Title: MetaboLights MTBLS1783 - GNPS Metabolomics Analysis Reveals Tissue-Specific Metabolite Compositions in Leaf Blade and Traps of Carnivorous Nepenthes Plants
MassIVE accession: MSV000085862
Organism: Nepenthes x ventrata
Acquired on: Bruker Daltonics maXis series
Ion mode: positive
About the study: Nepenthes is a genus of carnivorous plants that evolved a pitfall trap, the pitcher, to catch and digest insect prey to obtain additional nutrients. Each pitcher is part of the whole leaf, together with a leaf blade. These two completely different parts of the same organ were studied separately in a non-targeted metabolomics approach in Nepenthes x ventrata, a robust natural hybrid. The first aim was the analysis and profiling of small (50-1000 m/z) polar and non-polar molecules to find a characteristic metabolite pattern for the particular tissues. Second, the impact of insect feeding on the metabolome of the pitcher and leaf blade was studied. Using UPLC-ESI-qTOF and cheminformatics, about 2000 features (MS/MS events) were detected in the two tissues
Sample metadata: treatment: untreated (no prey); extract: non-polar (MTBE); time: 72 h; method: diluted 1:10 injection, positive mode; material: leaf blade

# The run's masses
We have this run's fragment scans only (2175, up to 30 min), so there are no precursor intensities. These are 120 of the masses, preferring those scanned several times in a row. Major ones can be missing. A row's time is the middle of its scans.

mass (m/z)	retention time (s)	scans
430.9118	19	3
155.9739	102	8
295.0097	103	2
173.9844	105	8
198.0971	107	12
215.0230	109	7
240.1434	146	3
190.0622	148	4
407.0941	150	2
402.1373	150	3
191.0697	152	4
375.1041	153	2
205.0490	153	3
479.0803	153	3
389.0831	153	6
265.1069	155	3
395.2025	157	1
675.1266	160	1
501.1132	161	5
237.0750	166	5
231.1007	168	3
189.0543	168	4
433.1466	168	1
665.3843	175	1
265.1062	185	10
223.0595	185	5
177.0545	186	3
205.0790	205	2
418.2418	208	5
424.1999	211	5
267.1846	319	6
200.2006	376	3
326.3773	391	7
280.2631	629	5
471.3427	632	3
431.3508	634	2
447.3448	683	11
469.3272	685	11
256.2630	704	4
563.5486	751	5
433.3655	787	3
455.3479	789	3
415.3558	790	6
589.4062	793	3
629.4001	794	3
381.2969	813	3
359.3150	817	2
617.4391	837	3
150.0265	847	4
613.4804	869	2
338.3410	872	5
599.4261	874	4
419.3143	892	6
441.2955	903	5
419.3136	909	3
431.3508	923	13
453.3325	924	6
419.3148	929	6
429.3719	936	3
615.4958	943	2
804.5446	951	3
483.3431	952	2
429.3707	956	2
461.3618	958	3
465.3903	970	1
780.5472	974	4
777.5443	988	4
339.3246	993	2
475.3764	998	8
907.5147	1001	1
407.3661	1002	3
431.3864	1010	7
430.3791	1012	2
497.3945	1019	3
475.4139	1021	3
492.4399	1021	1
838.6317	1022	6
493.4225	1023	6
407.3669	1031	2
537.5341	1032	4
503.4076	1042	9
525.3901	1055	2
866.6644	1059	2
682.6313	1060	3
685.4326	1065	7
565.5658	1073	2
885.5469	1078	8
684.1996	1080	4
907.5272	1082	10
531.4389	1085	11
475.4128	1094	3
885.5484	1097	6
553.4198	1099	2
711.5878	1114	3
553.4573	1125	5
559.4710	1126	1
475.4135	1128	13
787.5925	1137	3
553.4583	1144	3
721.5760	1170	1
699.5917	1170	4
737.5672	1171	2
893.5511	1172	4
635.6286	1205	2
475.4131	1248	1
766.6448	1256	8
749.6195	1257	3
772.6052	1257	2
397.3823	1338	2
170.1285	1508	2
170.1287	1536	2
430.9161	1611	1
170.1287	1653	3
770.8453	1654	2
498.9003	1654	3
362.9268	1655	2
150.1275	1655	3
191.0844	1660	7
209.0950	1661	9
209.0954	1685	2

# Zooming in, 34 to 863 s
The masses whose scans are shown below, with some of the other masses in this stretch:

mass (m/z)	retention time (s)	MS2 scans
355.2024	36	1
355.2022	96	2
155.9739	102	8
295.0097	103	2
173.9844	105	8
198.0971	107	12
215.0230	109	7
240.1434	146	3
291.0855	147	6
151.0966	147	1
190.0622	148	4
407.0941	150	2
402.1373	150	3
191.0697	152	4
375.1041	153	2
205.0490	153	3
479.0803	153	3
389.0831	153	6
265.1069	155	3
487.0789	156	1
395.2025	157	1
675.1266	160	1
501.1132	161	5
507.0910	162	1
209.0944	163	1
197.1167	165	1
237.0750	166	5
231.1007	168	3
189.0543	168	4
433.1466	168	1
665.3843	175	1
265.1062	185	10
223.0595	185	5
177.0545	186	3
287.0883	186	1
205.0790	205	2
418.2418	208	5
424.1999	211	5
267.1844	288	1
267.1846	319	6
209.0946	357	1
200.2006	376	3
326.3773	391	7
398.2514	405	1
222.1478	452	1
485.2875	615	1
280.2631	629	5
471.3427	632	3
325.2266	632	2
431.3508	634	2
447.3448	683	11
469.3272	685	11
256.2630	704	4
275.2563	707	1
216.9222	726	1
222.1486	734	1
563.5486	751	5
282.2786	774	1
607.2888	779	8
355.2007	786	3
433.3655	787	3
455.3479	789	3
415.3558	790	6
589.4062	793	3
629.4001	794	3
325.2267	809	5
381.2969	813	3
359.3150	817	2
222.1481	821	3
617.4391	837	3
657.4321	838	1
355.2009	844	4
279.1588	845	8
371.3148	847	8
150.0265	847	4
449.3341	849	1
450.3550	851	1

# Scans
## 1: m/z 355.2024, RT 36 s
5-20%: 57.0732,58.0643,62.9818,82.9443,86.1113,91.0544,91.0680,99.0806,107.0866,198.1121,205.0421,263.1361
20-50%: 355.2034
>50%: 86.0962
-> By mass alone: 99.0806 C6H11O+, 91.0544 C7H7+, 86.0962 C5H12N+, 58.0643 C3H8N+. Possible markers: 86.0962 (leucine or isoleucine immonium).

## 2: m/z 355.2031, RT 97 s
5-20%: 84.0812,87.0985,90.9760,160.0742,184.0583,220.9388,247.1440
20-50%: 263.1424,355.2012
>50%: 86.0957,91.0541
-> Ion formula probably C21H27N2O3+. A better scan would help confirm this.
Annotated peaks:
  355.2012: C21H27N2O3+ precursor
  263.1424: C19H19O+ loss of C2H8N2O2
  247.1440: C14H19N2O2+
  91.0541: C7H7+
  86.0957: C5H12N+
  84.0812: C5H10N+

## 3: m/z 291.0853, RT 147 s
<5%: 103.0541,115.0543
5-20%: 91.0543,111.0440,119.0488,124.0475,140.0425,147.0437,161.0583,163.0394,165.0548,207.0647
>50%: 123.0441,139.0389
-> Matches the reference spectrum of epicatechin. Formula C15H14O6, ion [M+H]+, structure Oc1cc(O)c2c(c1)OC(c1ccc(O)c(O)c1)C(O)C2. Could also be 3`,4,4`,5,7-Pentahydroxyflavan (Oc1cc(O)c2c(c1)OC(c1ccc(O)c(O)c1)CC2O). Belongs to Phenylpropanoids and polyketides > Flavonoids.
Annotated peaks:
  207.0647: C11H11O4+ loss of C4H4O2
  165.0548: C9H9O3+
  163.0394: C9H7O3+
  147.0437: C9H7O2+
  139.0389: C7H7O3+
  123.0441: C7H7O2+
  119.0488: C8H7O+
  115.0543: C9H7+
  111.0440: C6H7O2+

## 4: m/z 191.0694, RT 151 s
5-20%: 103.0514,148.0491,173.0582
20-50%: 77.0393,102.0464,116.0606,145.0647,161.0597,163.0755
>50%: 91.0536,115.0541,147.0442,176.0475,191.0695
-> Likely formula C11H10O3 ([M+H]+, ion C11H11O3+).
Annotated peaks:
  191.0695: C11H11O3+ precursor
  176.0475: C10H8O3+•
  163.0755: C10H11O2+ loss of CO
  161.0597: C10H9O2+ loss of CH2O
  147.0442: C9H7O2+ loss of C2H4O
  145.0647: C10H9O+ loss of CH2O2
  115.0541: C9H7+ loss of C2H4O3
  102.0464: C8H6+•
  91.0536: C7H7+
  77.0393: C6H5+

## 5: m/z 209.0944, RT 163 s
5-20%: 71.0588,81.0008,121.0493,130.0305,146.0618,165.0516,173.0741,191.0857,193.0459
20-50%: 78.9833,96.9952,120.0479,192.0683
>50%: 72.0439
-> Likely formula C7H16N2O3S ([M+H]+, ion C7H17N2O3S+).
Annotated peaks:
  192.0683: C7H14NO3S+ loss of NH3
  191.0857: C7H15N2O2S+ loss of H2O
  173.0741: C7H13N2OS+ loss of 2 H2O
  120.0479: C4H10NOS+ loss of C3H7NO2
  96.9952: CH5O3S+
  81.0008: CH5O2S+
  72.0439: C3H6NO+

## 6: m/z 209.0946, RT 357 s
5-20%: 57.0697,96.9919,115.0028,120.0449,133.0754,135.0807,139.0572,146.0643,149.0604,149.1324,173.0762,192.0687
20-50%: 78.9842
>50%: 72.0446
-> Ion formula probably C7H17N2O3S+. The call may need more than this one scan.
Annotated peaks:
  192.0687: C7H14NO3S+ loss of NH3
  96.9919: C4HO3+
  78.9842: CH3O2S+
  72.0446: C3H6NO+
  57.0697: C4H9+

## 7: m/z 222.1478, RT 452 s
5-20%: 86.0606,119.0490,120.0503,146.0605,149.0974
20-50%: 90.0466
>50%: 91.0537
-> Composition C13H20NO2+; not identified further.
Annotated peaks:
  119.0490: C8H7O+
  91.0537: C7H7+
  90.0466: C7H6+•
  86.0606: C4H8NO+

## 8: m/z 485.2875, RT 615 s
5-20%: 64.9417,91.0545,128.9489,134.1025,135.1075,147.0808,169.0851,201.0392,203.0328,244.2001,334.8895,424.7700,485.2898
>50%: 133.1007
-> By mass alone: 133.1007 C10H13+, 91.0545 C7H7+. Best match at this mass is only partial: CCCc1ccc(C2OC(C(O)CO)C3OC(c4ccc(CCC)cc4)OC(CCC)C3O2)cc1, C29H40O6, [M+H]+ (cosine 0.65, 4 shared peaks).

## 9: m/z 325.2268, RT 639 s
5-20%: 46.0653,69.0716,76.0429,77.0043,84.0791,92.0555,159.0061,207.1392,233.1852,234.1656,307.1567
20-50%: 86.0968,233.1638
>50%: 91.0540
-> Composition C21H29N2O+; not identified further.
Annotated peaks:
  233.1638: C14H21N2O+ loss of C7H8
  91.0540: C7H7+
  86.0968: C5H12N+
  46.0653: C2H8N+

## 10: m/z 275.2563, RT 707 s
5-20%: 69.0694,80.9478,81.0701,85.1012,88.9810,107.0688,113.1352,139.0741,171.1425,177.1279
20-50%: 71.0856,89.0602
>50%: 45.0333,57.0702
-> Likely formula C16H34O3 ([M+H]+, ion C16H35O3+).
Annotated peaks:
  85.1012: C6H13+
  81.0701: C6H9+
  71.0856: C5H11+
  69.0694: C5H9+
  57.0702: C4H9+
  45.0333: C2H5O+
Possible structures for C16H34O3 [M+H]+ (probability):
  2-(2-dodecoxyethoxy)ethanol, CCCCCCCCCCCCOCCOCCO 43%
  not listed 57%

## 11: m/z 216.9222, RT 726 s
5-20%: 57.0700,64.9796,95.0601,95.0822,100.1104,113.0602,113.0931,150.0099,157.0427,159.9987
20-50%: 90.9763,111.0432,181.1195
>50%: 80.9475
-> Not annotated.

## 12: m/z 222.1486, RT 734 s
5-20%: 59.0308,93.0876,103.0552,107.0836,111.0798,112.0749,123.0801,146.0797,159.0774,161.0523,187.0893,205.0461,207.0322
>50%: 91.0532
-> Ion formula probably C13H20NO2+.
Annotated peaks:
  123.0801: C8H11O+ loss of C5H9NO
  112.0749: C6H10NO+
  111.0798: C7H11O+
  91.0532: C7H7+

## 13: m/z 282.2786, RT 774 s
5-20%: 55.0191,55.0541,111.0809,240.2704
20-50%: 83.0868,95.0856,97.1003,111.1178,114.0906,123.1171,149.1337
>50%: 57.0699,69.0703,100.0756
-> Composition C18H36NO+; not identified further.
Annotated peaks:
  123.1171: C9H15+
  114.0906: C6H12NO+
  111.0809: C7H11O+
  100.0756: C5H10NO+
  97.1003: C7H13+
  95.0856: C7H11+
  69.0703: C5H9+
  57.0699: C4H9+
  55.0541: C4H7+

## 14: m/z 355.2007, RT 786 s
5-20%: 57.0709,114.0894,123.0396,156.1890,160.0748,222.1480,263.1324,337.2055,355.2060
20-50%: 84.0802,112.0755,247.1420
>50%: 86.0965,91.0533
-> Composition C21H27N2O3+; not identified further.
Annotated peaks:
  222.1480: C13H20NO2+
  160.0748: C10H10NO+
  112.0755: C6H10NO+
  91.0533: C7H7+
  86.0965: C5H12N+
  84.0802: C5H10N+

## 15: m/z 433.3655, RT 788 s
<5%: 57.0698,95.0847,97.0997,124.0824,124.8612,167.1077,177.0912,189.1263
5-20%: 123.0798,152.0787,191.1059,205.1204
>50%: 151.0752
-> Likely formula C28H48O3 ([M+H]+, ion C28H49O3+). Class: Prenol lipids.
Annotated peaks:
  191.1059: C12H15O2+
  151.0752: C9H11O2+
  123.0798: C8H11O+

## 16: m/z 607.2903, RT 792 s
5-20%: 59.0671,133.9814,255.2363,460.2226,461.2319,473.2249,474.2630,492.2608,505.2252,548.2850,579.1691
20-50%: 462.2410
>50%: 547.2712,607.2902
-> Composition C36H39N4O5+; not identified further. Class: Tetrapyrroles and derivatives.
Annotated peaks:
  607.2902: C36H39N4O5+ precursor
  547.2712: C34H35N4O3+ loss of C2H4O2
  505.2252: C31H29N4O3+
  474.2630: C30H36NO4+
  460.2226: C27H30N3O4+

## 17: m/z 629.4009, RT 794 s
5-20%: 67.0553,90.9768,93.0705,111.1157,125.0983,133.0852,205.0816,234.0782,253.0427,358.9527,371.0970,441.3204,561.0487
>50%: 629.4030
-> By mass alone: 111.1157 C8H15+, 93.0705 C7H9+.

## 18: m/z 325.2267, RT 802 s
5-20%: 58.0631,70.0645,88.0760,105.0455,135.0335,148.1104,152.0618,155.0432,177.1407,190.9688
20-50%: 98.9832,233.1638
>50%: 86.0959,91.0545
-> Composition C21H29N2O+; not identified further. Class: Carboxylic acids and derivatives.
Annotated peaks:
  233.1638: C14H21N2O+ loss of C7H8
  105.0455: C6H5N2+
  91.0545: C7H7+
  88.0760: C4H10NO+
  86.0959: C5H12N+
  70.0645: C4H8N+

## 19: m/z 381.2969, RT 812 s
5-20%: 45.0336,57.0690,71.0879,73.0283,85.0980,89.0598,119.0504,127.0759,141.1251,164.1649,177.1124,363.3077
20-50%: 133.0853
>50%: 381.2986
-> Composition C21H42NaO4+; not identified further. This ion alone may not settle the call.
Annotated peaks:
  381.2986: C21H42NaO4+ precursor
  127.0759: C7H11O2+
  73.0283: C3H5O2+
  57.0690: C4H9+
  45.0336: C2H5O+

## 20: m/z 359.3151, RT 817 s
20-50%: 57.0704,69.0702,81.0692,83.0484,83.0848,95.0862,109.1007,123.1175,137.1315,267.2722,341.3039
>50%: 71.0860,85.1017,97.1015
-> Tentative: MG 18:0 (C21H42O4, [M+H]+). Compound class: monoacylglycerol.
Annotated peaks:
  341.3039: C21H41O3+ loss of H2O
  137.1315: C10H17+
  123.1175: C9H15+
  109.1007: C8H13+
  97.1015: C7H13+
  95.0862: C7H11+
  85.1017: C6H13+
  83.0848: C6H11+
  81.0692: C6H9+
  71.0860: C5H11+
  69.0702: C5H9+
  57.0704: C4H9+

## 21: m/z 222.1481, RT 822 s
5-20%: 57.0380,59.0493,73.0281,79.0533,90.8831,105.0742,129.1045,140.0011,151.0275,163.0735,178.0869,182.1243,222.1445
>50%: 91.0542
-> Composition C13H20NO2+; not identified further.
Annotated peaks:
  178.0869: C10H12NO2+ loss of C3H8
  91.0542: C7H7+
  79.0533: C6H7+
  73.0281: C3H5O2+
  59.0493: C3H7O+

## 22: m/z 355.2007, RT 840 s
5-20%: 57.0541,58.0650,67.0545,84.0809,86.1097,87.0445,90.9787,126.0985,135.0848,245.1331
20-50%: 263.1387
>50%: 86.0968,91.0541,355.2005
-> Composition C21H27N2O3+; not identified further.
Annotated peaks:
  355.2005: C21H27N2O3+ precursor
  263.1387: C14H19N2O3+ loss of C7H8
  245.1331: C19H17+
  91.0541: C7H7+
  87.0445: C4H7O2+
  86.0968: C5H12N+
  84.0809: C5H10N+
  67.0545: C5H7+
  58.0650: C3H8N+

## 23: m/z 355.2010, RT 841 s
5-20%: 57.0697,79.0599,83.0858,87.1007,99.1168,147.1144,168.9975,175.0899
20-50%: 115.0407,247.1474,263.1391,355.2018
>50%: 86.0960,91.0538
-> Composition C21H27N2O3+; not identified further.
Annotated peaks:
  355.2018: C21H27N2O3+ precursor
  263.1391: C14H19N2O3+ loss of C7H8
  247.1474: C19H19+
  115.0407: C8H5N+•
  99.1168: C7H15+
  91.0538: C7H7+
  86.0960: C5H12N+
  83.0858: C6H11+
  57.0697: C4H9+

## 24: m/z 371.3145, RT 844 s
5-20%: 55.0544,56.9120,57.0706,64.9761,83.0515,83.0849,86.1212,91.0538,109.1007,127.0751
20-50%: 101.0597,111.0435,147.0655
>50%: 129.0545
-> Level 3: C22H42O4 | [M+H]+ | Di(2-ethylhexyl) adipate or isomer | CCCCC(CC)COC(=O)CCCCC(=O)OCC(CC)CCCC. Class: Lipids and lipid-like molecules / Fatty Acyls.
Annotated peaks:
  147.0655: C6H11O4+
  129.0545: C6H9O3+
  111.0435: C6H7O2+
  101.0597: C5H9O2+
  57.0706: C4H9+
  55.0544: C4H7+

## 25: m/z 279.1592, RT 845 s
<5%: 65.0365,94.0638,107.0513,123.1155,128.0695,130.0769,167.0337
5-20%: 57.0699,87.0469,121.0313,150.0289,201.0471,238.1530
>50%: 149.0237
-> Likely formula C16H22O4 ([M+H]+, ion C16H23O4+). Class: Benzene and substituted derivatives.
Annotated peaks:
  167.0337: C8H7O4+
  149.0237: C8H5O3+
  57.0699: C4H9+

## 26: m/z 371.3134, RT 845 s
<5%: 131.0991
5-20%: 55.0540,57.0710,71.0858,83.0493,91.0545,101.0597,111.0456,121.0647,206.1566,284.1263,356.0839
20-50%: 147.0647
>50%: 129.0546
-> C22H42O4, [M+H]+: Di(2-ethylhexyl) adipate or an isomer (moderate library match). CCCCC(CC)COC(=O)CCCCC(=O)OCC(CC)CCCC. Belongs to Lipids and lipid-like molecules / Fatty Acyls.
Annotated peaks:
  147.0647: C6H11O4+
  129.0546: C6H9O3+
  101.0597: C5H9O2+
  71.0858: C5H11+
  55.0540: C4H7+

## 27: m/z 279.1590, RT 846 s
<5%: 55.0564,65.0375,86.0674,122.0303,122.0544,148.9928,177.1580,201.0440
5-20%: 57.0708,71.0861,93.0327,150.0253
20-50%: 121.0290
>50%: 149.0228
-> Likely formula C16H22O4 ([M+H]+, ion C16H23O4+). Class: Benzene and substituted derivatives.
Annotated peaks:
  149.0228: C8H5O3+
  121.0290: C7H5O2+
  93.0327: C6H5O+
  71.0861: C5H11+
  57.0708: C4H9+
Possible structures for C16H22O4 [M+H]+ (probability):
  Dibutyl phthalate, CCCCOC(=O)c1ccccc1C(=O)OCCCC 9%
  Octyl hydrogen phthalate, CCCCCCCCOC(=O)c1ccccc1C(=O)O 4%
  not listed 87%

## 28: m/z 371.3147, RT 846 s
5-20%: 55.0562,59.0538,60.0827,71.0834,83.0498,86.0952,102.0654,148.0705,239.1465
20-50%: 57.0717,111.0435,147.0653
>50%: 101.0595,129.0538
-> Level 2: Di(2-ethylhexyl) adipate | C22H42O4 | [M+H]+ | CCCCC(CC)COC(=O)CCCCC(=O)OCC(CC)CCCC Isomers are not excluded. Class: Lipids and lipid-like molecules / Fatty Acyls.
Annotated peaks:
  147.0653: C6H11O4+
  129.0538: C6H9O3+
  111.0435: C6H7O2+
  101.0595: C5H9O2+
  83.0498: C5H7O+

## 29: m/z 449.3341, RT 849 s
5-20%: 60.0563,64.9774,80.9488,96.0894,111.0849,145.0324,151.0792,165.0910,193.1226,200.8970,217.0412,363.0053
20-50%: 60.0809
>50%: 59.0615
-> Ion formula probably C26H45N2O4+. A better scan would help confirm this.

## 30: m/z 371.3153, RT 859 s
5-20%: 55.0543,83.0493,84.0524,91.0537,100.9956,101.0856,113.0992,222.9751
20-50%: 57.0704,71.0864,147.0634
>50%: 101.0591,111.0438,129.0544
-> [M+H]+ of C22H42O4. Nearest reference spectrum Di(2-ethylhexyl) adipate, CCCCC(CC)COC(=O)CCCCC(=O)OCC(CC)CCCC; the fit is partial, so an isomer is as likely. Compound class: Lipids and lipid-like molecules > Fatty Acyls.
Annotated peaks:
  129.0544: C6H9O3+
  111.0438: C6H7O2+
  101.0591: C5H9O2+
  83.0493: C5H7O+
  71.0864: C5H11+
  57.0704: C4H9+
  55.0543: C4H7+

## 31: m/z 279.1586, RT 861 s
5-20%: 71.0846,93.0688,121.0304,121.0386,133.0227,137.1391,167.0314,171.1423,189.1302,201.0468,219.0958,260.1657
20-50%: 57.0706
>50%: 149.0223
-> Likely formula C16H22O4 ([M+H]+, ion C16H23O4+). Class: Benzene and substituted derivatives.
Annotated peaks:
  149.0223: C8H5O3+
  93.0688: C7H9+
  71.0846: C5H11+
  57.0706: C4H9+
Possible structures for C16H22O4 [M+H]+ (probability):
  Octyl hydrogen phthalate, CCCCCCCCOC(=O)c1ccccc1C(=O)O 8%
  Diisobutyl phthalate, CC(C)COC(=O)c1ccccc1C(=O)OCC(C)C 6%
  Dibutyl phthalate, CCCCOC(=O)c1ccccc1C(=O)OCCCC 5%
  not listed 81%

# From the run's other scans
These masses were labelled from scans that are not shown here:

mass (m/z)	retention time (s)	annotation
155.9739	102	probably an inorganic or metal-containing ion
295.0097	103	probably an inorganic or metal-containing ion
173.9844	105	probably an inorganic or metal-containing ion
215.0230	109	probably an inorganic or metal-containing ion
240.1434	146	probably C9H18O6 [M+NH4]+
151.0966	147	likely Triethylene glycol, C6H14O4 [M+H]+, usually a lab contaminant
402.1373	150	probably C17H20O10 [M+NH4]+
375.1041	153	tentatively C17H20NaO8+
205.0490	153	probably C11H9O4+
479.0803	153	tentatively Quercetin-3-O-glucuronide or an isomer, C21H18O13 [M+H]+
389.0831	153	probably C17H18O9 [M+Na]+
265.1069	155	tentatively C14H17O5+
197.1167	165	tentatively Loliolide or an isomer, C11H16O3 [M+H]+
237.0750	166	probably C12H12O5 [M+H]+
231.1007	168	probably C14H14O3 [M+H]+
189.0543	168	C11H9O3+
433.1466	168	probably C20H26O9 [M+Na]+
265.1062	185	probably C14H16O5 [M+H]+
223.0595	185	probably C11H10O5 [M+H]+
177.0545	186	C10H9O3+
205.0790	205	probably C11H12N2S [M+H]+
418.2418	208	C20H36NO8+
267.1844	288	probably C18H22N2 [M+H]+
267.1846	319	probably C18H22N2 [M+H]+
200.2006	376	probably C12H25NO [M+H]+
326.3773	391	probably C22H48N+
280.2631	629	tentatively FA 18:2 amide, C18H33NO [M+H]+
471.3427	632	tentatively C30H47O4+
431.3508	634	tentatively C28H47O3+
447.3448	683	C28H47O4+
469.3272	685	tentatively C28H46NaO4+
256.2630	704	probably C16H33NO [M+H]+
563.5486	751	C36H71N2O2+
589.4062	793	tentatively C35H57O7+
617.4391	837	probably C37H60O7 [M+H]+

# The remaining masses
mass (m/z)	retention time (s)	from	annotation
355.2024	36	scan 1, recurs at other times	not assigned (perhaps background, or a peak's tail)
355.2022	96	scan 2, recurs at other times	tentatively C21H27N2O3+ (perhaps background, or a peak's tail)
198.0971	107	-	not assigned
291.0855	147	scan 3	putatively epicatechin or an isomer, C15H14O6 [M+H]+
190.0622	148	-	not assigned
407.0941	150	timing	probably [M+Na]+ of the molecule that gives 402.1373 (C17H20O10)
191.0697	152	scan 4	probably C11H10O3 [M+H]+
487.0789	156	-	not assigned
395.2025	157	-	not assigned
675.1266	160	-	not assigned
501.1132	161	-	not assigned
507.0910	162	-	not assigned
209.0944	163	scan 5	probably C7H16N2O3S [M+H]+
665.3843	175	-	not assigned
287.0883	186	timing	probably [M+Na]+ of the molecule that gives 265.1062 (C14H16O5)
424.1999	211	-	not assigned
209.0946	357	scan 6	tentatively C7H17N2O3S+
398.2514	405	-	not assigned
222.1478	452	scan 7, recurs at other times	C13H20NO2+ (perhaps background, or a peak's tail)
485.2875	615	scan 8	not assigned
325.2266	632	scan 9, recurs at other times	C21H29N2O+ (perhaps background, or a peak's tail)
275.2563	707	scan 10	probably C16H34O3 [M+H]+
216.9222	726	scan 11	not assigned
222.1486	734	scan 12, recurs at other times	tentatively C13H20NO2+ (perhaps background, or a peak's tail)
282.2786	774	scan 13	C18H36NO+
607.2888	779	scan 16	C36H39N4O5+
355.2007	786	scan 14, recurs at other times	C21H27N2O3+ (perhaps background, or a peak's tail)
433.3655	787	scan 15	probably C28H48O3 [M+H]+
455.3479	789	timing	probably [M+Na]+ of the molecule that gives 433.3655 (C28H48O3)
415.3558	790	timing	probably [M+H-H2O]+ of the molecule that gives 433.3655 (C28H48O3)
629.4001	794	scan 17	not assigned
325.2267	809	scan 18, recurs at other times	C21H29N2O+ (perhaps background, or a peak's tail)
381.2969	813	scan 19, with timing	probably [M+Na]+ of the molecule that gives 359.3150 (tentatively MG 18:0 or an isomer)
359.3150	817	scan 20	tentatively MG 18:0 or an isomer, C21H42O4 [M+H]+
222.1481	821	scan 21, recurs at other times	C13H20NO2+ (perhaps background, or a peak's tail)
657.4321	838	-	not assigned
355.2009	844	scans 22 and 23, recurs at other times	C21H27N2O3+ (perhaps background, or a peak's tail)
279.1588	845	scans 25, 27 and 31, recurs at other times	probably C16H22O4 [M+H]+ (perhaps background, or a peak's tail)
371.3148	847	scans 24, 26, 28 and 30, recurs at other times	putatively Di(2-ethylhexyl) adipate, C22H42O4 [M+H]+, usually a lab contaminant (perhaps background, or a peak's tail)
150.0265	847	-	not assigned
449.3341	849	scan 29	tentatively C26H45N2O4+
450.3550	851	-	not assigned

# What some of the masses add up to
- At 150 s, 2 masses probably come from one molecule, C17H20O10: 402.1373 [M+NH4]+ and 407.0941 [M+Na]+.
- At 185 s, 2 masses probably come from one molecule, C14H16O5: 265.1062 [M+H]+ and 287.0883 [M+Na]+.
- At 787 s, 3 masses probably come from one molecule, C28H48O3: 433.3655 [M+H]+, 455.3479 [M+Na]+ and 415.3558 [M+H-H2O]+.
- At 817 s, 2 masses probably come from one molecule, tentatively MG 18:0 or an isomer (C21H42O4): 359.3150 [M+H]+ and 381.2969 [M+Na]+.